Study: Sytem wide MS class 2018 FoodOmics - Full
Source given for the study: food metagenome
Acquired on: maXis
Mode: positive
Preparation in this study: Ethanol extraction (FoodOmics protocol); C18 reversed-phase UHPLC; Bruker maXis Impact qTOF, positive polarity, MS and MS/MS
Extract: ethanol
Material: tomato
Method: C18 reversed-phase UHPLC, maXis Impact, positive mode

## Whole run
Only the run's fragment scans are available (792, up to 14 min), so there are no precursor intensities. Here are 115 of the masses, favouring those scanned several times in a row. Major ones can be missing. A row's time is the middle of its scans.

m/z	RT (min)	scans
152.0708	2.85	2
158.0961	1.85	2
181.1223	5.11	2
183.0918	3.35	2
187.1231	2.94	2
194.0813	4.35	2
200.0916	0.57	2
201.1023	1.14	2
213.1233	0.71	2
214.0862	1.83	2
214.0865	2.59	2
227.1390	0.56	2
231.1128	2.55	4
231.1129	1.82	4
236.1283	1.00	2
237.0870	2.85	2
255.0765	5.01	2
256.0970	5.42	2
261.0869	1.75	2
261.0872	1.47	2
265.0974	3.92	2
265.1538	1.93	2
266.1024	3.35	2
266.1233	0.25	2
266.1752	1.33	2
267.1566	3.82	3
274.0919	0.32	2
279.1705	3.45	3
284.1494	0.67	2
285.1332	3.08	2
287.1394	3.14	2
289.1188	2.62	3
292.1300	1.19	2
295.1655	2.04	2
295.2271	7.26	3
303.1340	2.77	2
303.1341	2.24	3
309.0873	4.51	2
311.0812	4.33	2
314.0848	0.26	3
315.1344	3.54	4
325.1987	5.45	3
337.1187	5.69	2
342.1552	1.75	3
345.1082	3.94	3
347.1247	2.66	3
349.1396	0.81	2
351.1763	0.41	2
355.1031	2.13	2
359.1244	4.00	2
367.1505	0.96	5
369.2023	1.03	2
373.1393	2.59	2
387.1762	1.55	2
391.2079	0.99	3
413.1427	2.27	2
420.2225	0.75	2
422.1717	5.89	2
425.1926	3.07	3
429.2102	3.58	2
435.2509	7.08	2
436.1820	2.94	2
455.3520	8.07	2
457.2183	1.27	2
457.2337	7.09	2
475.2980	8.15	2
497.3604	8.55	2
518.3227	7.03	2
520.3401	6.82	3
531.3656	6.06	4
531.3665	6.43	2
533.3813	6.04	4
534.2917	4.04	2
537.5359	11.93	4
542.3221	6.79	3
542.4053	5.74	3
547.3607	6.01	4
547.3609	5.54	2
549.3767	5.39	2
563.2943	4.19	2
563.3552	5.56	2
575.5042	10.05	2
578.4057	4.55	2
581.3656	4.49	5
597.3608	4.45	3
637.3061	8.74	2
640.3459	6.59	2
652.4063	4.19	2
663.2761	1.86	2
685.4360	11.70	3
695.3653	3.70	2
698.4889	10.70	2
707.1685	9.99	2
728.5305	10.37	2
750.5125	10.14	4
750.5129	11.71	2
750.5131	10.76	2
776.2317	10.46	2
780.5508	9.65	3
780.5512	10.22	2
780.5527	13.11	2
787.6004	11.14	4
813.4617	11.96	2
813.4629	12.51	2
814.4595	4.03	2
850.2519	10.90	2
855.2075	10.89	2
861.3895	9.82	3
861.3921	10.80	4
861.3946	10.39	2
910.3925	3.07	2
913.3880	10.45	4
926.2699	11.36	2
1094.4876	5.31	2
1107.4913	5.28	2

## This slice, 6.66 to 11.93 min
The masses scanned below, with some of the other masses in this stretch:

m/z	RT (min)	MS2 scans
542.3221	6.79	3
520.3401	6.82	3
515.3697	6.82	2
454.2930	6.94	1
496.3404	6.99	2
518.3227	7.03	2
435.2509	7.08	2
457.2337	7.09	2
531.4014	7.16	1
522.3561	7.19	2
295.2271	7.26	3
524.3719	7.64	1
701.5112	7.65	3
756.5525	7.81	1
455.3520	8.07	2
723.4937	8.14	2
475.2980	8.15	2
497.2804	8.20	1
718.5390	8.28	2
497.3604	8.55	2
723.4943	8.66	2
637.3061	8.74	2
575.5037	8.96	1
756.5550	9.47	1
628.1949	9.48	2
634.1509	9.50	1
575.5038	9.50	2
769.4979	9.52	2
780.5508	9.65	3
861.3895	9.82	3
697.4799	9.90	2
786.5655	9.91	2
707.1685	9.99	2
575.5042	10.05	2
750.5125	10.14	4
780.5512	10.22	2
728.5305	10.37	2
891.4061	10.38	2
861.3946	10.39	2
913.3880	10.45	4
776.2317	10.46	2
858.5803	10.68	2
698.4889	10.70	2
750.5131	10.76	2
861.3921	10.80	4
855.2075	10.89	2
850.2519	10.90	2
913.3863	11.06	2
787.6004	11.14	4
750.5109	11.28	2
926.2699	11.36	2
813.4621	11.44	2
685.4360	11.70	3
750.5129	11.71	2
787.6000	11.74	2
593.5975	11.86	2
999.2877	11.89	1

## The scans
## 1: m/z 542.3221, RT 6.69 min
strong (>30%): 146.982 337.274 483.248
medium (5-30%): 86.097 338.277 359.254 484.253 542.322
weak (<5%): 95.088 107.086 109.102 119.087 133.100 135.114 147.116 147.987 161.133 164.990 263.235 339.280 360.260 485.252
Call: Precursor loses C3H9N to 483.248. Likely formula C26H50NO7P ([M+Na]+, ion C26H50NNaO7P+).

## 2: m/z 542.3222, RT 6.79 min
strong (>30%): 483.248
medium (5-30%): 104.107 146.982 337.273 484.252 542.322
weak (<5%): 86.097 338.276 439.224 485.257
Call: Likely formula C26H50NO7P ([M+Na]+, ion C26H50NNaO7P+).

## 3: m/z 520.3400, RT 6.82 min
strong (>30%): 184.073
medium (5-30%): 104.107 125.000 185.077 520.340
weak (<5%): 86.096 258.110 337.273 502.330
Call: Comes out with scan 1, and together they fit one molecule, C26H50NO7P, as [M+Na]+ there and [M+H]+ here. Fragments are those of a lysophosphatidylcholine. Mass fits LPC 18:2, C26H50NO7P, as [M+H]+.

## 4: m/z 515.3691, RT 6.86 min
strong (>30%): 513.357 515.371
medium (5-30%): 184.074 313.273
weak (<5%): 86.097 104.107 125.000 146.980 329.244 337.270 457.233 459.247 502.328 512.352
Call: By mass alone: 104.107 C5H14NO+, 86.097 C5H12N+. No confident formula. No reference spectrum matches.

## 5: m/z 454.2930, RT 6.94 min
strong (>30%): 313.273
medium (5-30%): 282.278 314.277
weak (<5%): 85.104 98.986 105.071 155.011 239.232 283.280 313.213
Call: LPE 16:0, C21H44NO7P, [M+H]+; lysophosphatidylethanolamine by its class-specific fragments.

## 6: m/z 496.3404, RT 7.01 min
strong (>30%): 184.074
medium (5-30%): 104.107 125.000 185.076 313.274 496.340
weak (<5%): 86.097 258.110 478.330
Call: [M+H]+ of LPC 16:0, C24H50NO7P (rule-based lipid annotation).

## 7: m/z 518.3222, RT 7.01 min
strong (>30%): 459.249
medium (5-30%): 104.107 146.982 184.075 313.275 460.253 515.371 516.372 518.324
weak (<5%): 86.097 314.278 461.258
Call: Appears at about the same time as scan 6, and together they fit one molecule, C24H50NO7P, as [M+H]+ there and [M+Na]+ here. Level 3: C24H50NO7P | [M+Na]+ | LPC 16:0 or isomer.

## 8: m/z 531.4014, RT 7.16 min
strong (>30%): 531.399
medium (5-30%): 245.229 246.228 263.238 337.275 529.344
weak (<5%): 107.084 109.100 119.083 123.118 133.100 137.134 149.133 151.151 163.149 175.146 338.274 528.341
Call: By mass alone: 163.149 C12H19+, 149.133 C11H17+. No confident formula. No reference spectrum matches.

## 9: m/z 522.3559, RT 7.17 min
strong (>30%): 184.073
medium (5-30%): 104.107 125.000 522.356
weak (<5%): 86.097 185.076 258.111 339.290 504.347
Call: lysophosphatidylcholine; LPC 18:1; C26H52NO7P; [M+H]+. Double-bond position and branching are not determined.

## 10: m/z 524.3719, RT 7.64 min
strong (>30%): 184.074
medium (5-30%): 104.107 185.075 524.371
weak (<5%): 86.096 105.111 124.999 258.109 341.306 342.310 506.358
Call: lysophosphatidylcholine; LPC 18:0; C26H54NO7P; [M+H]+.

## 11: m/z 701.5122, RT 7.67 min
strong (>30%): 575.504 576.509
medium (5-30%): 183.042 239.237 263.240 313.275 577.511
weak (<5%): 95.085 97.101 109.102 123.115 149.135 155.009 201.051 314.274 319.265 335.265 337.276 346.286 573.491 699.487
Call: Tentatively 1-palmitoyl-2-linoleoyl-glycero-3-phosphoethanol, CCCCCC=CCC=CCCCCCCCC(=O)OC(COC(=O)CCCCCCCCCCCCCCC)COP(=O)(O)OCC or a related isomer (C39H73O8P, [M+H]+).

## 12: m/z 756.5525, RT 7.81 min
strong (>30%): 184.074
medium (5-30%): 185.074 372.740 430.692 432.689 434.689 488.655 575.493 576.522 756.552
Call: Level 3: PC 34:3 | C42H78NO8P | [M+H]+.

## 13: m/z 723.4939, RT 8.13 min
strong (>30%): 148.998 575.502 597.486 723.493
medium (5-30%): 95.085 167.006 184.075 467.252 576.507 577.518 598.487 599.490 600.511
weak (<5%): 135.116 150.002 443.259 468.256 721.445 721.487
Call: Tentatively CCCCCC=CCC=CCCCCCCCC(=O)OCC(COP(=O)(O)OCC)OC(=O)CCCCCCCCCCCCCCC or a related isomer (C39H73O8P, [M+Na]+).

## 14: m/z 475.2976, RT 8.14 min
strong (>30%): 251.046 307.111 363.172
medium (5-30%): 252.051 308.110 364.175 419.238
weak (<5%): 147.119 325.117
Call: Likely formula C28H43O4P ([M+H]+, ion C28H44O4P+).

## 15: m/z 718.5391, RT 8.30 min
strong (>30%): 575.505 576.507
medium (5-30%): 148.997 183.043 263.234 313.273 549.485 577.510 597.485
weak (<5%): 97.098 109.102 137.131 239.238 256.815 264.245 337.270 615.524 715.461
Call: Likely 1-palmitoyl-2-linoleoyl-glycero-3-phosphoethanol, CCCCCC=CCC=CCCCCCCCC(=O)OC(COC(=O)CCCCCCCCCCCCCCC)COP(=O)(O)OCC or a close isomer (C39H73O8P, [M+NH4]+).
Candidates for C39H73O8P [M+NH4]+, with the chance of each:
1-palmitoyl-2-linoleoyl-glycero-3-phosphoethanol, CCCCCC=CCC=CCCCCCCCC(=O)OC(COC(=O)CCCCCCCCCCCCCCC)COP(=O)(O)OCC (0.34)
CCCCCC=CCC=CCCCCCCCC(=O)OCC(COP(=O)(O)OCC)OC(=O)CCCCCCCCCCCCCCC (0.08)
something else (0.58)

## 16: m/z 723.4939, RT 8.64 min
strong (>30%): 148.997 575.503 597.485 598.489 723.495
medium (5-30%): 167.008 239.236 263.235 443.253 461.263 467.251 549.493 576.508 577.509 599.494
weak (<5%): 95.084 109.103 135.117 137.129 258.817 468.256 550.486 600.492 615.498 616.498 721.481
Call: Tentatively CCCCCC=CCC=CCCCCCCCC(=O)OCC(COP(=O)(O)OCC)OC(=O)CCCCCCCCCCCCCCC or a related isomer (C39H73O8P, [M+Na]+). Likely class: Glycerophospholipids.

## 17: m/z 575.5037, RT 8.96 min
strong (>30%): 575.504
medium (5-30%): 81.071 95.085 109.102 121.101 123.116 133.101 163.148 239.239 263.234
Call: Likely formula C37H68O5 ([M+H-H2O]+, ion C37H67O4+).

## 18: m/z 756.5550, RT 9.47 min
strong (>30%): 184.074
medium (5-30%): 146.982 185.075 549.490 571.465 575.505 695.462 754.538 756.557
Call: Likely formula C42H78NO8P ([M+H]+, ion C42H79NO8P+).

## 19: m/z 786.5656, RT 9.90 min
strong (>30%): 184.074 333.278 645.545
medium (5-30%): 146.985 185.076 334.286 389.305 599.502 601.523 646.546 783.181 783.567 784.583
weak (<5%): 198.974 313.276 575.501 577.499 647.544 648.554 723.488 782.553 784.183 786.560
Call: Precursor loses C2H8NO4P to 645.545. Ion formula probably C43H81NO9P+.

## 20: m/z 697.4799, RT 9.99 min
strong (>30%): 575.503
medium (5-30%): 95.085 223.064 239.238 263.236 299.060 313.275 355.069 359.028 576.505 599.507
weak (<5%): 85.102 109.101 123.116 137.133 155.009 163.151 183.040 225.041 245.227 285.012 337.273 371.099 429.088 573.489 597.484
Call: Likely formula C39H69O8P ([M+H]+, ion C39H70O8P+). Likely class: Glycerophospholipids. A better scan would help confirm this.

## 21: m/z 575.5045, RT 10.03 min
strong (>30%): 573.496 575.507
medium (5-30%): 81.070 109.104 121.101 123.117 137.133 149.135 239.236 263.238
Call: By mass alone: 137.133 C10H17+, 123.117 C9H15+, 121.101 C9H13+, 81.070 C6H9+. No confident formula. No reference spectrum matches.

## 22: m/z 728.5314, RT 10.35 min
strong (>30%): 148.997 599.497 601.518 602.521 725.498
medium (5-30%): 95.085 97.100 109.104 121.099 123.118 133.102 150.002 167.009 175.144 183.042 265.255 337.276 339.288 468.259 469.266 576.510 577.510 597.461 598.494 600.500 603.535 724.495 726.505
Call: By mass alone: 133.102 C10H13+, 95.085 C7H11+. No confident formula. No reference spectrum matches.

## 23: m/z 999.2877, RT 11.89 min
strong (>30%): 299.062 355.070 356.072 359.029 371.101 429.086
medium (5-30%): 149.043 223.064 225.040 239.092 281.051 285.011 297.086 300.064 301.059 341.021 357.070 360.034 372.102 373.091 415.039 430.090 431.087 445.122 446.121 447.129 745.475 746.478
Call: Likely siloxane background ion.

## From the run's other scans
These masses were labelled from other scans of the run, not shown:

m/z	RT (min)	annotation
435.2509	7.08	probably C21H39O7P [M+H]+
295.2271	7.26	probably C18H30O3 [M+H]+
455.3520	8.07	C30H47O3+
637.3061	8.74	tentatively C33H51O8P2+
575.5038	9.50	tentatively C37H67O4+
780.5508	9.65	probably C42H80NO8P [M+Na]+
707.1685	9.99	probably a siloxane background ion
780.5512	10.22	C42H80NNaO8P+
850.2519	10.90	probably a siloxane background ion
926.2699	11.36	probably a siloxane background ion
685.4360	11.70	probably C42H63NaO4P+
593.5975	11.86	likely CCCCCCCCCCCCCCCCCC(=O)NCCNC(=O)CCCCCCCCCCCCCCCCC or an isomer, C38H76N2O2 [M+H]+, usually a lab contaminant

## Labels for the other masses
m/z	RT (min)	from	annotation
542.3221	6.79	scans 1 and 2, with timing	probably [M+Na]+ of the molecule that gives 520.3401 (LPC 18:2)
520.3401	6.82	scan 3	LPC 18:2, C26H50NO7P [M+H]+
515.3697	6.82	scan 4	unknown
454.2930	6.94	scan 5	LPE 16:0, C21H44NO7P [M+H]+
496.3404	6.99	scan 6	LPC 16:0, C24H50NO7P [M+H]+
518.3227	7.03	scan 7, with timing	probably [M+Na]+ of the molecule that gives 496.3404 (LPC 16:0)
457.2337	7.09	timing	probably [M+Na]+ of the molecule that gives 435.2509 (C21H39O7P)
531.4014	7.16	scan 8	unknown
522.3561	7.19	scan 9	LPC 18:1, C26H52NO7P [M+H]+
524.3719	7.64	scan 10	LPC 18:0, C26H54NO7P [M+H]+
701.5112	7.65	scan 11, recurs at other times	tentatively 1-palmitoyl-2-linoleoyl-glycero-3-phosphoethanol or an isomer, C39H73O8P [M+H]+ (perhaps background, or a peak's tail)
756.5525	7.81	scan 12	PC 34:3, C42H78NO8P [M+H]+
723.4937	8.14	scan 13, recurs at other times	tentatively CCCCCC=CCC=CCCCCCCCC(=O)OCC(COP(=O)(O)OCC)OC(=O)CCCCCCCCCCCCCCC or an isomer, C39H73O8P [M+Na]+ (perhaps background, or a peak's tail)
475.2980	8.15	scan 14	probably C28H43O4P [M+H]+
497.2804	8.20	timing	probably [M+Na]+ of the molecule that gives 475.2980 (C28H43O4P)
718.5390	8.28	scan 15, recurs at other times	likely 1-palmitoyl-2-linoleoyl-glycero-3-phosphoethanol or an isomer, C39H73O8P [M+NH4]+ (perhaps background, or a peak's tail)
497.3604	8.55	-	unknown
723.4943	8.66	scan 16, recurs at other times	tentatively CCCCCC=CCC=CCCCCCCCC(=O)OCC(COP(=O)(O)OCC)OC(=O)CCCCCCCCCCCCCCC or an isomer, C39H73O8P [M+Na]+ (perhaps background, or a peak's tail)
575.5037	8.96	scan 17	probably C37H68O5 [M+H-H2O]+
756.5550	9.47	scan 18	probably C42H78NO8P [M+H]+
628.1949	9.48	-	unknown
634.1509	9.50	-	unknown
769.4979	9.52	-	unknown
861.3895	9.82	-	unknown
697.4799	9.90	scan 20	probably C39H69O8P [M+H]+
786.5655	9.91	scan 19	tentatively C43H81NO9P+
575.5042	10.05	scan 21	unknown
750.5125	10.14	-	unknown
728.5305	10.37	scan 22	unknown
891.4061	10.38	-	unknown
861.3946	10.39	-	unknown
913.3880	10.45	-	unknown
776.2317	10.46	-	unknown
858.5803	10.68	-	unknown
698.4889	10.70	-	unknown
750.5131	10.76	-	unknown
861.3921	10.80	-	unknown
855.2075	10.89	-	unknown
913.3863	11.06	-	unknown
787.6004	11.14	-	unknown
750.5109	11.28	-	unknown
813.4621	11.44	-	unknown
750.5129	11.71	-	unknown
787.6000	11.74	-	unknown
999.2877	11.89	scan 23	probably a siloxane background ion

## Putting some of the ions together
- At 6.82 min, 2 masses probably come from one molecule, LPC 18:2 (C26H50NO7P): 520.3401 [M+H]+ and 542.3221 [M+Na]+.
- At 6.99 min, 2 masses probably come from one molecule, LPC 16:0 (C24H50NO7P): 496.3404 [M+H]+ and 518.3227 [M+Na]+.
- At 7.08 min, 2 masses probably come from one molecule, C21H39O7P: 435.2509 [M+H]+ and 457.2337 [M+Na]+.
- At 8.15 min, 2 masses probably come from one molecule, C28H43O4P: 475.2980 [M+H]+ and 497.2804 [M+Na]+.